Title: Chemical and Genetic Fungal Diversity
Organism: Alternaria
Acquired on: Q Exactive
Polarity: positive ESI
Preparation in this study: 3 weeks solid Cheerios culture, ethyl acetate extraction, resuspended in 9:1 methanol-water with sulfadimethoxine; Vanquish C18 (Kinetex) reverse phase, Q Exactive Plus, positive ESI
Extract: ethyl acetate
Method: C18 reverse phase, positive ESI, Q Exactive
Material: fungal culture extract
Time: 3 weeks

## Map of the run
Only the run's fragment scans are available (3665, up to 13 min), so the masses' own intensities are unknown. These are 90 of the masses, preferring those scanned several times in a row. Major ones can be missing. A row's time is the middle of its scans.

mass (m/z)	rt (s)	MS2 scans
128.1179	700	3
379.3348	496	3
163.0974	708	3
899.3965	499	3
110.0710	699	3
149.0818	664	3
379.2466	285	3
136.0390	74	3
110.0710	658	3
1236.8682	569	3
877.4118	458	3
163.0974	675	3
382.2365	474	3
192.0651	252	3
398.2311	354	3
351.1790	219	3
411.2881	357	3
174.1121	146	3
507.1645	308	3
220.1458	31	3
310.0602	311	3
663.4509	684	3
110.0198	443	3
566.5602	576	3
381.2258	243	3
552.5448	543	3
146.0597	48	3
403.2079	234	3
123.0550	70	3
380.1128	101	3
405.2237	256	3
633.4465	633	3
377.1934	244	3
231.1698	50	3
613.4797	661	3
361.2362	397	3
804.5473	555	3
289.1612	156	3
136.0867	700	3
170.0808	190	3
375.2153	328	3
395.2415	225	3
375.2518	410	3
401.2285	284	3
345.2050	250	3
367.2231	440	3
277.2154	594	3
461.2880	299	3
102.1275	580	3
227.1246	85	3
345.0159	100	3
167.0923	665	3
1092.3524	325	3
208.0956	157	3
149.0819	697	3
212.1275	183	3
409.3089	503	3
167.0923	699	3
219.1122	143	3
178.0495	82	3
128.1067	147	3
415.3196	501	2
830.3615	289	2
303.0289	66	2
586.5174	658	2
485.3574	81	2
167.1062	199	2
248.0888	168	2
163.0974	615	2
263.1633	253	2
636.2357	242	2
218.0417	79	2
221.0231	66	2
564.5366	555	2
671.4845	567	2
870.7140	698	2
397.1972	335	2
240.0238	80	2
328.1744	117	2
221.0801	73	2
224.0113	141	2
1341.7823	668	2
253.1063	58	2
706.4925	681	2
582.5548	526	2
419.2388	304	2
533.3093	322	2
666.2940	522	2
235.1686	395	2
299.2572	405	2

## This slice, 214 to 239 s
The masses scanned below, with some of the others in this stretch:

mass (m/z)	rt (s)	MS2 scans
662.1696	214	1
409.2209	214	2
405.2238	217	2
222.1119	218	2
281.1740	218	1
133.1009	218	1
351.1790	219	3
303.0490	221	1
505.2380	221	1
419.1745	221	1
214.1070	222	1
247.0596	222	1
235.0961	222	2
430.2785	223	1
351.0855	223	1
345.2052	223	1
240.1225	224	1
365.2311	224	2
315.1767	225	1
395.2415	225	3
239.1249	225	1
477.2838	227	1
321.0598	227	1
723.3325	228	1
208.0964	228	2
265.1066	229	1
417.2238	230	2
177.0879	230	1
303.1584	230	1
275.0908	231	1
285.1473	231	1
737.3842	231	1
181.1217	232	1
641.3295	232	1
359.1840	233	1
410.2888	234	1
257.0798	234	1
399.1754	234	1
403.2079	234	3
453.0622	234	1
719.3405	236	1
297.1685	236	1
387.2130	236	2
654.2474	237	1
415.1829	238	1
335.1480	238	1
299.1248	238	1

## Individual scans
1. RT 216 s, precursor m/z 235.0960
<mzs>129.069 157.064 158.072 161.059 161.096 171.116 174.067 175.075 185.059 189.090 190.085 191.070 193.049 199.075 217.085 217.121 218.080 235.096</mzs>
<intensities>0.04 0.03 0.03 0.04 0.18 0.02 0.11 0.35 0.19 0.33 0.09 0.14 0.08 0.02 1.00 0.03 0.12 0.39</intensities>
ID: Ion formula C13H15O4+; adduct and structure open.
Peak formulas, by exact mass:
  129.069: C10H9+
  161.096: C11H13O+ (loss of C2H2O3)
  174.067: C11H10O2+•
  175.075: C11H11O2+ (loss of C2H4O2)
  185.059: C12H9O2+
  189.090: C12H13O2+ (loss of CH2O2)
  191.070: C11H11O3+ (loss of C2H4O)
  193.049: C10H9O4+ (loss of C3H6)
  217.085: C13H13O3+ (loss of H2O)
  235.096: precursor

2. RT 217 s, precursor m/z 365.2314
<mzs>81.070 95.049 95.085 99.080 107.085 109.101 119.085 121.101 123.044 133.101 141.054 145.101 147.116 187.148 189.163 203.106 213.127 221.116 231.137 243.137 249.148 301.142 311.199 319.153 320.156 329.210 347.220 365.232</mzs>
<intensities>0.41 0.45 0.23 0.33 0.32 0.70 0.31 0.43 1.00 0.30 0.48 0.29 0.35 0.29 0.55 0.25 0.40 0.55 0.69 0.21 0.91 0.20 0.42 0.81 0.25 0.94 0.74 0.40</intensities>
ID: Ion formula C21H33O5+; adduct and structure open.
Peak formulas, by exact mass:
  81.070: C6H9+
  95.049: C6H7O+
  95.085: C7H11+
  99.080: C6H11O+
  107.085: C8H11+
  109.101: C8H13+
  119.085: C9H11+
  123.044: C7H7O2+
  133.101: C10H13+
  141.054: C7H9O3+
  145.101: C11H13+
  147.116: C11H15+
  187.148: C14H19+
  189.163: C14H21+
  203.106: C13H15O2+
  221.116: C13H17O3+
  231.137: C15H19O2+
  249.148: C15H21O3+
  311.199: C21H27O2+ (loss of 3 H2O)
  329.210: C21H29O3+ (loss of 2 H2O)
  347.220: C21H31O4+ (loss of H2O)
  365.232: precursor

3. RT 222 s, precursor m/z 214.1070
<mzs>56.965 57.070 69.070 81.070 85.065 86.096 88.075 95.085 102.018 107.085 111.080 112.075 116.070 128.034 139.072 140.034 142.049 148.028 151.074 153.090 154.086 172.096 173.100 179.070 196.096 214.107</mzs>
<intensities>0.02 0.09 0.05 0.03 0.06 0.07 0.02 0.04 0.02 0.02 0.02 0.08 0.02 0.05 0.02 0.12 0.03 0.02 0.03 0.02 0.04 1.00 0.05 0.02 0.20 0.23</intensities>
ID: Ion formula C10H16NO4+; adduct and structure open.
Peak formulas, by exact mass:
  57.070: C4H9+
  69.070: C5H9+
  85.065: C5H9O+
  86.096: C5H12N+
  112.075: C6H10NO+
  128.034: C5H6NO3+ (loss of C5H10O)
  140.034: C6H6NO3+ (loss of C4H10O)
  172.096: C8H14NO3+ (loss of C2H2O)
  196.096: C10H14NO3+ (loss of H2O)
  214.107: precursor

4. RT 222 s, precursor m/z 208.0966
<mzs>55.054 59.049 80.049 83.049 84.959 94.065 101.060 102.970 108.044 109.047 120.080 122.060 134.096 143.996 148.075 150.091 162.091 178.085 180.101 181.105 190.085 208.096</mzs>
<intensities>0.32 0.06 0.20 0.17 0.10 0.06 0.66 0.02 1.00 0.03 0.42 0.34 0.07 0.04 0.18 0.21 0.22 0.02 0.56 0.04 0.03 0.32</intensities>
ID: Ion formula C11H14NO3+; adduct and structure open.
Peak formulas, by exact mass:
  55.054: C4H7+
  59.049: C3H7O+
  80.049: C5H6N+
  83.049: C5H7O+
  94.065: C6H8N+
  101.060: C5H9O2+
  108.044: C6H6NO+
  120.080: C8H10N+ (loss of C3H4O3)
  122.060: C7H8NO+ (loss of C4H6O2)
  134.096: C9H12N+ (loss of C2H2O3)
  148.075: C9H10NO+ (loss of C2H4O2)
  150.091: C9H12NO+ (loss of C2H2O2)
  162.091: C10H12NO+ (loss of CH2O2)
  180.101: C10H14NO2+ (loss of CO)
  208.096: precursor

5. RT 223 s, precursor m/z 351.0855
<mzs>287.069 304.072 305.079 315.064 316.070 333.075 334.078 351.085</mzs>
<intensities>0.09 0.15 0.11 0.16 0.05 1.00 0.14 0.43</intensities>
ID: Ion C20H15O6+, likely [M+H]+ of C20H14O6; structure open.
Structure candidates for C20H14O6 [M+H]+, most likely first:
  4,7,8,9,10-pentahydroxy-8,9-dihydro-7H-perylen-3-one, O=C1C=Cc2c3ccc(O)c4c3c(c3ccc(O)c1c23)C(O)C(O)C4O (23%)
  Stemphyltoxin II, O=C1CCC2(O)c3c(ccc(O)c31)-c1ccc(O)c3c1C2C1OC1C3=O (20%)
  Alteichin, O=C1CC(O)C2c3c(ccc(O)c31)-c1ccc(O)c3c1C2(O)C=CC3=O (16%)
  other (41%)
Peak formulas, by exact mass:
  287.069: C19H11O3+ (loss of CH2O2 + H2O)
  304.072: C19H12O4+•
  305.079: C19H13O4+ (loss of CH2O2)
  315.064: C20H11O4+ (loss of 2 H2O)
  333.075: C20H13O5+ (loss of H2O)
  351.085: precursor

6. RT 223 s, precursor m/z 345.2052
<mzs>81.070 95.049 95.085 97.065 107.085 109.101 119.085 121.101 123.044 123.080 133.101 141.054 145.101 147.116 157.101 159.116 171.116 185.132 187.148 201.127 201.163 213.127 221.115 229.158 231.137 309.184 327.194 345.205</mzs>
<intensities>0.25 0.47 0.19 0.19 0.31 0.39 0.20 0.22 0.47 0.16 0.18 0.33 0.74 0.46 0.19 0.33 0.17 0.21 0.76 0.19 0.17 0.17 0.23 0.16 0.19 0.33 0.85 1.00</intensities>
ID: Ion formula C21H29O4+; adduct and structure open.
Peak formulas, by exact mass:
  81.070: C6H9+
  95.049: C6H7O+
  95.085: C7H11+
  97.065: C6H9O+
  107.085: C8H11+
  109.101: C8H13+
  119.085: C9H11+
  123.044: C7H7O2+
  123.080: C8H11O+
  133.101: C10H13+
  141.054: C7H9O3+
  145.101: C11H13+
  147.116: C11H15+
  157.101: C12H13+
  159.116: C12H15+
  171.116: C13H15+
  185.132: C14H17+
  187.148: C14H19+
  201.127: C14H17O+
  201.163: C15H21+
  213.127: C15H17O+
  229.158: C16H21O+
  231.137: C15H19O2+
  309.184: C21H25O2+ (loss of 2 H2O)
  327.194: C21H27O3+ (loss of H2O)
  345.205: precursor

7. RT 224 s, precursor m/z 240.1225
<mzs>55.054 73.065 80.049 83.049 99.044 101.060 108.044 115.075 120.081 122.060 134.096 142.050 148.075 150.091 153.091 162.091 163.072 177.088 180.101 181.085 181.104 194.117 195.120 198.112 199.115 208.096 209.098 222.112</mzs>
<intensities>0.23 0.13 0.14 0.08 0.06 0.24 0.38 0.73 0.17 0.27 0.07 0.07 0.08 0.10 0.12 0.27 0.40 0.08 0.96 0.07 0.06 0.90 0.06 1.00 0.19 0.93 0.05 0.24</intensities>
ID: Ion C12H18NO4+, likely [M+H]+ of C12H17NO4; structure open.
Peak formulas, by exact mass:
  55.054: C4H7+
  73.065: C4H9O+
  80.049: C5H6N+
  83.049: C5H7O+
  99.044: C5H7O2+
  101.060: C5H9O2+
  108.044: C6H6NO+
  115.075: C6H11O2+
  120.081: C8H10N+
  122.060: C7H8NO+
  134.096: C9H12N+
  142.050: C6H8NO3+ (loss of C6H10O)
  148.075: C9H10NO+ (loss of C3H8O3)
  150.091: C9H12NO+ (loss of C3H6O3)
  153.091: C9H13O2+ (loss of C3H5NO2)
  162.091: C10H12NO+ (loss of C2H6O3)
  180.101: C10H14NO2+ (loss of C2H4O2)
  181.085: C10H13O3+ (loss of C2H5NO)
  194.117: C11H16NO2+ (loss of CH2O2)
  198.112: C10H16NO3+ (loss of C2H2O)
  208.096: C11H14NO3+ (loss of CH4O)
  222.112: C12H16NO3+ (loss of H2O)

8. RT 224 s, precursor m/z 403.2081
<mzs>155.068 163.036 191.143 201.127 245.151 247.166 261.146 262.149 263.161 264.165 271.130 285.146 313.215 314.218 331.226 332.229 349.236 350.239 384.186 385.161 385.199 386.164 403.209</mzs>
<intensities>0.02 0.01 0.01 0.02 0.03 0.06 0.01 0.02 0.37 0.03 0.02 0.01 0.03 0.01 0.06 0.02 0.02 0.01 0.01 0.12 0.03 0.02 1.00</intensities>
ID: Ion C21H32NaO6+, likely [M+Na]+ of C21H32O6; structure open.
Peak formulas, by exact mass:
  155.068: C6H12NaO3+
  201.127: C14H17O+
  245.151: C14H22NaO2+
  247.166: C14H24NaO2+
  263.161: C14H24NaO3+
  271.130: C15H20NaO3+
  285.146: C16H22NaO3+
  403.209: precursor

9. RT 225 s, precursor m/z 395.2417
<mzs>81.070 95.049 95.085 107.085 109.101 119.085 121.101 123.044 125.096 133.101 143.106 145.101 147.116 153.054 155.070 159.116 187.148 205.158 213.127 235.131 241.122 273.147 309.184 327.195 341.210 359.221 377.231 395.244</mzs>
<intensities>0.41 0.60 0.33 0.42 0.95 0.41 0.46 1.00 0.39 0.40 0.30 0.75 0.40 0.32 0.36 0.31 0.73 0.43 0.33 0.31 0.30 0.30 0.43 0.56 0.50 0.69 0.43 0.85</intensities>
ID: Ion formula C22H35O6+; adduct and structure open. Class: Prenol lipids.
Peak formulas, by exact mass:
  81.070: C6H9+
  95.049: C6H7O+
  95.085: C7H11+
  107.085: C8H11+
  109.101: C8H13+
  119.085: C9H11+
  123.044: C7H7O2+
  125.096: C8H13O+
  133.101: C10H13+
  143.106: C8H15O2+
  145.101: C11H13+
  147.116: C11H15+
  153.054: C8H9O3+
  155.070: C8H11O3+
  159.116: C12H15+
  187.148: C14H19+
  205.158: C14H21O+
  213.127: C15H17O+
  309.184: C21H25O2+
  327.195: C21H27O3+
  341.210: C22H29O3+ (loss of 3 H2O)
  359.221: C22H31O4+ (loss of 2 H2O)
  377.231: C22H33O5+ (loss of H2O)
  395.244: precursor

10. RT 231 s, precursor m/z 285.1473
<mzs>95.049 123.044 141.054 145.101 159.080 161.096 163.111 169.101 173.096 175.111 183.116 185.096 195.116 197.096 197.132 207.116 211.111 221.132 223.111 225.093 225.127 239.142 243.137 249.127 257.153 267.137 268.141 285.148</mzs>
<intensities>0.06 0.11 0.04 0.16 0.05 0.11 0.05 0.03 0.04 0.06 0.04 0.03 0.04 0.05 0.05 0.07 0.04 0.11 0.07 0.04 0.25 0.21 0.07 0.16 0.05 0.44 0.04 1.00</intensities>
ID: Ion formula C18H21O3+; adduct and structure open.
Peak formulas, by exact mass:
  95.049: C6H7O+
  123.044: C7H7O2+
  141.054: C7H9O3+
  145.101: C11H13+
  159.080: C11H11O+
  161.096: C11H13O+
  163.111: C11H15O+
  169.101: C13H13+
  173.096: C12H13O+
  175.111: C12H15O+
  183.116: C14H15+
  185.096: C13H13O+
  195.116: C15H15+ (loss of C3H6O3)
  197.096: C14H13O+ (loss of C4H8O2)
  197.132: C15H17+ (loss of C3H4O3)
  207.116: C16H15+ (loss of C2H6O3)
  211.111: C15H15O+ (loss of C3H6O2)
  221.132: C17H17+ (loss of CH2O2 + H2O)
  223.111: C16H15O+ (loss of C2H6O2)
  225.127: C16H17O+ (loss of C2H4O2)
  239.142: C17H19O+ (loss of CH2O2)
  243.137: C16H19O2+ (loss of C2H2O)
  249.127: C18H17O+ (loss of 2 H2O)
  257.153: C17H21O2+ (loss of CO)
  267.137: C18H19O2+ (loss of H2O)
  285.148: precursor

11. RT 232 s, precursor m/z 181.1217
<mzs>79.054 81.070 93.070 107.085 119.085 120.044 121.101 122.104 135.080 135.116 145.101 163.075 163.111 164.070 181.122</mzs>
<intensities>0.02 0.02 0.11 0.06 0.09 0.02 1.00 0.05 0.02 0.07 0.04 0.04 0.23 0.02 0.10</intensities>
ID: Ion formula C11H17O2+; adduct and structure open.
Peak formulas, by exact mass:
  93.070: C7H9+ (loss of C4H8O2)
  107.085: C8H11+ (loss of C3H6O2)
  119.085: C9H11+ (loss of C2H6O2)
  135.116: C10H15+ (loss of CH2O2)
  145.101: C11H13+ (loss of 2 H2O)
  163.111: C11H15O+ (loss of H2O)
  181.122: precursor

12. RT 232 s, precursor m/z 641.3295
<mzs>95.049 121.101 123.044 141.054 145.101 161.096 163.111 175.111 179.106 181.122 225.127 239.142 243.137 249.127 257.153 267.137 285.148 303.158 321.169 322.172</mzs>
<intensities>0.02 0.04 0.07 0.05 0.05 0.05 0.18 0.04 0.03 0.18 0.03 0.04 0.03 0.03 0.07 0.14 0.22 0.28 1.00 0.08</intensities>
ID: Ion formula C36H49O10+; adduct and structure open.
Peak formulas, by exact mass:
  123.044: C7H7O2+
  141.054: C7H9O3+
  145.101: C11H13+
  161.096: C11H13O+
  163.111: C11H15O+
  181.122: C11H17O2+
  257.153: C17H21O2+
  267.137: C18H19O2+
  285.148: C18H21O3+
  303.158: C18H23O4+
  321.169: C18H25O5+

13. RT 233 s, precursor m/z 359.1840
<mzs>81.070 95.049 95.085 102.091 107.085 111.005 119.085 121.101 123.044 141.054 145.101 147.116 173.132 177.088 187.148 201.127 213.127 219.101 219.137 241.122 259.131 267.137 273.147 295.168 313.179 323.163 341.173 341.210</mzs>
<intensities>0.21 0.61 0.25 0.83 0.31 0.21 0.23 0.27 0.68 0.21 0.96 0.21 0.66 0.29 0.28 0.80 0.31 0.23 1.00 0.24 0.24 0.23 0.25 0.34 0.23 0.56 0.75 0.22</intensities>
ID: Ion formula C21H27O5+; adduct and structure open.
Peak formulas, by exact mass:
  81.070: C6H9+
  95.049: C6H7O+
  95.085: C7H11+
  107.085: C8H11+
  119.085: C9H11+
  123.044: C7H7O2+
  141.054: C7H9O3+
  145.101: C11H13+
  147.116: C11H15+
  173.132: C13H17+
  187.148: C14H19+
  201.127: C14H17O+
  213.127: C15H17O+
  219.101: C13H15O3+
  219.137: C14H19O2+
  241.122: C16H17O2+
  267.137: C18H19O2+ (loss of C3H8O3)
  273.147: C17H21O3+ (loss of C4H6O2)
  295.168: C20H23O2+ (loss of CH2O2 + H2O)
  313.179: C20H25O3+ (loss of CH2O2)
  323.163: C21H23O3+ (loss of 2 H2O)
  341.173: C21H25O4+ (loss of H2O)

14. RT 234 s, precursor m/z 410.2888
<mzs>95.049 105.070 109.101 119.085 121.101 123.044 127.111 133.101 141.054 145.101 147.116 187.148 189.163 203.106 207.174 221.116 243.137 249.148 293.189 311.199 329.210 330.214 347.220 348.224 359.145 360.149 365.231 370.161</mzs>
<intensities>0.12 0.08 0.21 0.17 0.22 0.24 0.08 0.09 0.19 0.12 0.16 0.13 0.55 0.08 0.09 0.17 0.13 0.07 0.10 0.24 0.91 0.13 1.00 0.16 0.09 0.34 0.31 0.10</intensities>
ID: Ion C23H40NO5+, likely [M+NH4]+ of C23H36O5; structure open. Class: Prenol lipids.
Peak formulas, by exact mass:
  95.049: C6H7O+
  105.070: C8H9+
  109.101: C8H13+
  119.085: C9H11+
  123.044: C7H7O2+
  127.111: C8H15O+
  133.101: C10H13+
  141.054: C7H9O3+
  145.101: C11H13+
  147.116: C11H15+
  187.148: C14H19+
  189.163: C14H21+
  203.106: C13H15O2+
  207.174: C14H23O+
  221.116: C13H17O3+
  249.148: C15H21O3+
  293.189: C21H25O+
  311.199: C21H27O2+
  329.210: C21H29O3+
  347.220: C21H31O4+
  365.231: C21H33O5+ (loss of C2H7N)

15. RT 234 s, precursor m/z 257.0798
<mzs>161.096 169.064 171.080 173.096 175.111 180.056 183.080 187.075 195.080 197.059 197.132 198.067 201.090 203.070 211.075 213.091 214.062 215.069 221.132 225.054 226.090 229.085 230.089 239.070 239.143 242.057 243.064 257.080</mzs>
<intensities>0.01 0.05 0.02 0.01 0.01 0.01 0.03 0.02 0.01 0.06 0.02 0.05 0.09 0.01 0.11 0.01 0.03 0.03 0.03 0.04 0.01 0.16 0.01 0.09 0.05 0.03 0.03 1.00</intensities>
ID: Ion formula C15H13O4+; adduct and structure open.
Peak formulas, by exact mass:
  169.064: C12H9O+ (loss of C3H4O3)
  171.080: C12H11O+ (loss of C3H2O3)
  173.096: C12H13O+ (loss of C3O3)
  183.080: C13H11O+ (loss of C2H2O3)
  187.075: C12H11O2+ (loss of C3H2O2)
  195.080: C14H11O+ (loss of CH2O3)
  197.059: C13H9O2+ (loss of C2H4O2)
  198.067: C13H10O2+•
  201.090: C13H13O2+ (loss of C2O2)
  203.070: C12H11O3+ (loss of C3H2O)
  211.075: C14H11O2+ (loss of CH2O2)
  213.091: C14H13O2+ (loss of CO2)
  214.062: C13H10O3+•
  215.069: C13H11O3+ (loss of C2H2O)
  225.054: C14H9O3+ (loss of CH4O)
  229.085: C14H13O3+ (loss of CO)
  239.070: C15H11O3+ (loss of H2O)
  242.057: C14H10O4+•
  243.064: C14H11O4+ (loss of CH2)
  257.080: precursor

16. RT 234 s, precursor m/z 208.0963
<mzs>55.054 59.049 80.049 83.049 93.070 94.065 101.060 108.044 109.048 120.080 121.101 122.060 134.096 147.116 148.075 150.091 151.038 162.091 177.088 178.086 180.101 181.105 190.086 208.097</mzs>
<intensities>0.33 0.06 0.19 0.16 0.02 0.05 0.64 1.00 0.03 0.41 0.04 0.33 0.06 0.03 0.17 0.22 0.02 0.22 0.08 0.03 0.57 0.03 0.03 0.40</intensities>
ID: Ion formula C11H14NO3+; adduct and structure open.
Structure candidates, most likely first:
  5-[2-formyl-5-(hydroxymethyl)pyrrol-1-yl]pentanoic acid, O=Cc1ccc(CO)n1CCCCC(=O)O as [M+H-H2O]+ (in silico) (6%)
  CC(C)C1C(=O)OCc2ccc(C=O)n21 as [M+H]+ (6%)
  CC(CC(=O)O)Cn1c(C=O)ccc1CO as [M+H-H2O]+ (in silico) (3%)
  other (85%)
Peak formulas, by exact mass:
  55.054: C4H7+
  59.049: C3H7O+
  80.049: C5H6N+
  83.049: C5H7O+
  94.065: C6H8N+
  101.060: C5H9O2+
  108.044: C6H6NO+
  120.080: C8H10N+ (loss of C3H4O3)
  122.060: C7H8NO+ (loss of C4H6O2)
  134.096: C9H12N+ (loss of C2H2O3)
  148.075: C9H10NO+ (loss of C2H4O2)
  150.091: C9H12NO+ (loss of C2H2O2)
  162.091: C10H12NO+ (loss of CH2O2)
  180.101: C10H14NO2+ (loss of CO)
  208.097: precursor

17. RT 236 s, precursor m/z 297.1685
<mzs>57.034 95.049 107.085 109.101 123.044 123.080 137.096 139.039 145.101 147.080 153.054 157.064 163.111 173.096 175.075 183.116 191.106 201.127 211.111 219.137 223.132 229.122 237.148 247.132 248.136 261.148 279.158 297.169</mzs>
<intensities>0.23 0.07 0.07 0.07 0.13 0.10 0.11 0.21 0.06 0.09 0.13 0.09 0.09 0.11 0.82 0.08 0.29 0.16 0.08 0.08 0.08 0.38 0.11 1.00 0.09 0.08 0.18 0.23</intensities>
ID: Ion formula C16H25O5+; adduct and structure open.
Peak formulas, by exact mass:
  57.034: C3H5O+
  95.049: C6H7O+
  107.085: C8H11+
  109.101: C8H13+
  123.044: C7H7O2+
  123.080: C8H11O+
  137.096: C9H13O+
  139.039: C7H7O3+
  145.101: C11H13+
  147.080: C10H11O+
  153.054: C8H9O3+
  157.064: C11H9O+
  163.111: C11H15O+
  183.116: C14H15+
  191.106: C12H15O2+
  201.127: C14H17O+
  211.111: C15H15O+
  219.137: C14H19O2+ (loss of C2H6O3)
  223.132: C13H19O3+ (loss of C3H6O2)
  229.122: C15H17O2+
  237.148: C14H21O3+ (loss of C2H4O2)
  247.132: C15H19O3+
  261.148: C16H21O3+ (loss of 2 H2O)
  279.158: C16H23O4+ (loss of H2O)
  297.169: precursor

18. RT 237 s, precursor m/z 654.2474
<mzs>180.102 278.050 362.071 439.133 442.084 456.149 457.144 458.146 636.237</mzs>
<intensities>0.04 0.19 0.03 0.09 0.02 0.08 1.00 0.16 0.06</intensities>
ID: Formula only (level 4): C28H34F3N7O8, [M+H]+.
Peak formulas, by exact mass:
  278.050: C8H7F3N5O3+
  636.237: C28H33F3N7O7+ (loss of H2O)

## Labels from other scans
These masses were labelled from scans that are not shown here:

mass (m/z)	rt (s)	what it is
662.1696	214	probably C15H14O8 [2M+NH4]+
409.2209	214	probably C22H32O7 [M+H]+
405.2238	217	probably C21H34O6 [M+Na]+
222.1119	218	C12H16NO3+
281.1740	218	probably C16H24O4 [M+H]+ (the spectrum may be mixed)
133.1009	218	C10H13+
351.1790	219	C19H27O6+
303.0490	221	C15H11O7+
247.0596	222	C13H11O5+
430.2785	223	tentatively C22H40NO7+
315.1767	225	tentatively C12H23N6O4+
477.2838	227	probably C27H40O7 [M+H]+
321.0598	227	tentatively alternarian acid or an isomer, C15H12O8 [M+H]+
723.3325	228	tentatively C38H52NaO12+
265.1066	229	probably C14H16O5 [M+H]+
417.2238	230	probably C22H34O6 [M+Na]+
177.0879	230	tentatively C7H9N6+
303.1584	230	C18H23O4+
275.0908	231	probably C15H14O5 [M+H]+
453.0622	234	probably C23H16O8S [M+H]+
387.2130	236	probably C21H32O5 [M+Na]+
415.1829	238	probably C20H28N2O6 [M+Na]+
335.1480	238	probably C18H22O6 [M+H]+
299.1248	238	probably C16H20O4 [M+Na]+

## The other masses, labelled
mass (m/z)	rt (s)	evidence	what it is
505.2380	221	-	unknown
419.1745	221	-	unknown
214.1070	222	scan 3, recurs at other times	C10H16NO4+ (perhaps background, or a peak's tail)
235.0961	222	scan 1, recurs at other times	C13H15O4+ (perhaps background, or a peak's tail)
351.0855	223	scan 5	probably C20H14O6 [M+H]+
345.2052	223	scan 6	C21H29O4+
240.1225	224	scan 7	probably C12H17NO4 [M+H]+
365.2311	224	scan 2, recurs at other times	C21H33O5+ (perhaps background, or a peak's tail)
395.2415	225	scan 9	C22H35O6+
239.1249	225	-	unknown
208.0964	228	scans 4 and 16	C11H14NO3+
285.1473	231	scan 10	C18H21O3+
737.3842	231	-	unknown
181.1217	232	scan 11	C11H17O2+
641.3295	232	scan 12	C36H49O10+
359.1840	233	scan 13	C21H27O5+
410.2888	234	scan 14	probably C23H36O5 [M+NH4]+
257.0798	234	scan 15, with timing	probably [M+H-H2O]+ of the molecule that gives 275.0908 (C15H14O5)
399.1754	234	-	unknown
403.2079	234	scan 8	probably C21H32O6 [M+Na]+
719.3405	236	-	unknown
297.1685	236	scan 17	C16H25O5+
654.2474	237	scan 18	probably C28H34F3N7O8 [M+H]+

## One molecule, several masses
- At 231 s, 2 masses probably come from one molecule, C15H14O5: 275.0908 [M+H]+ and 257.0798 [M+H-H2O]+.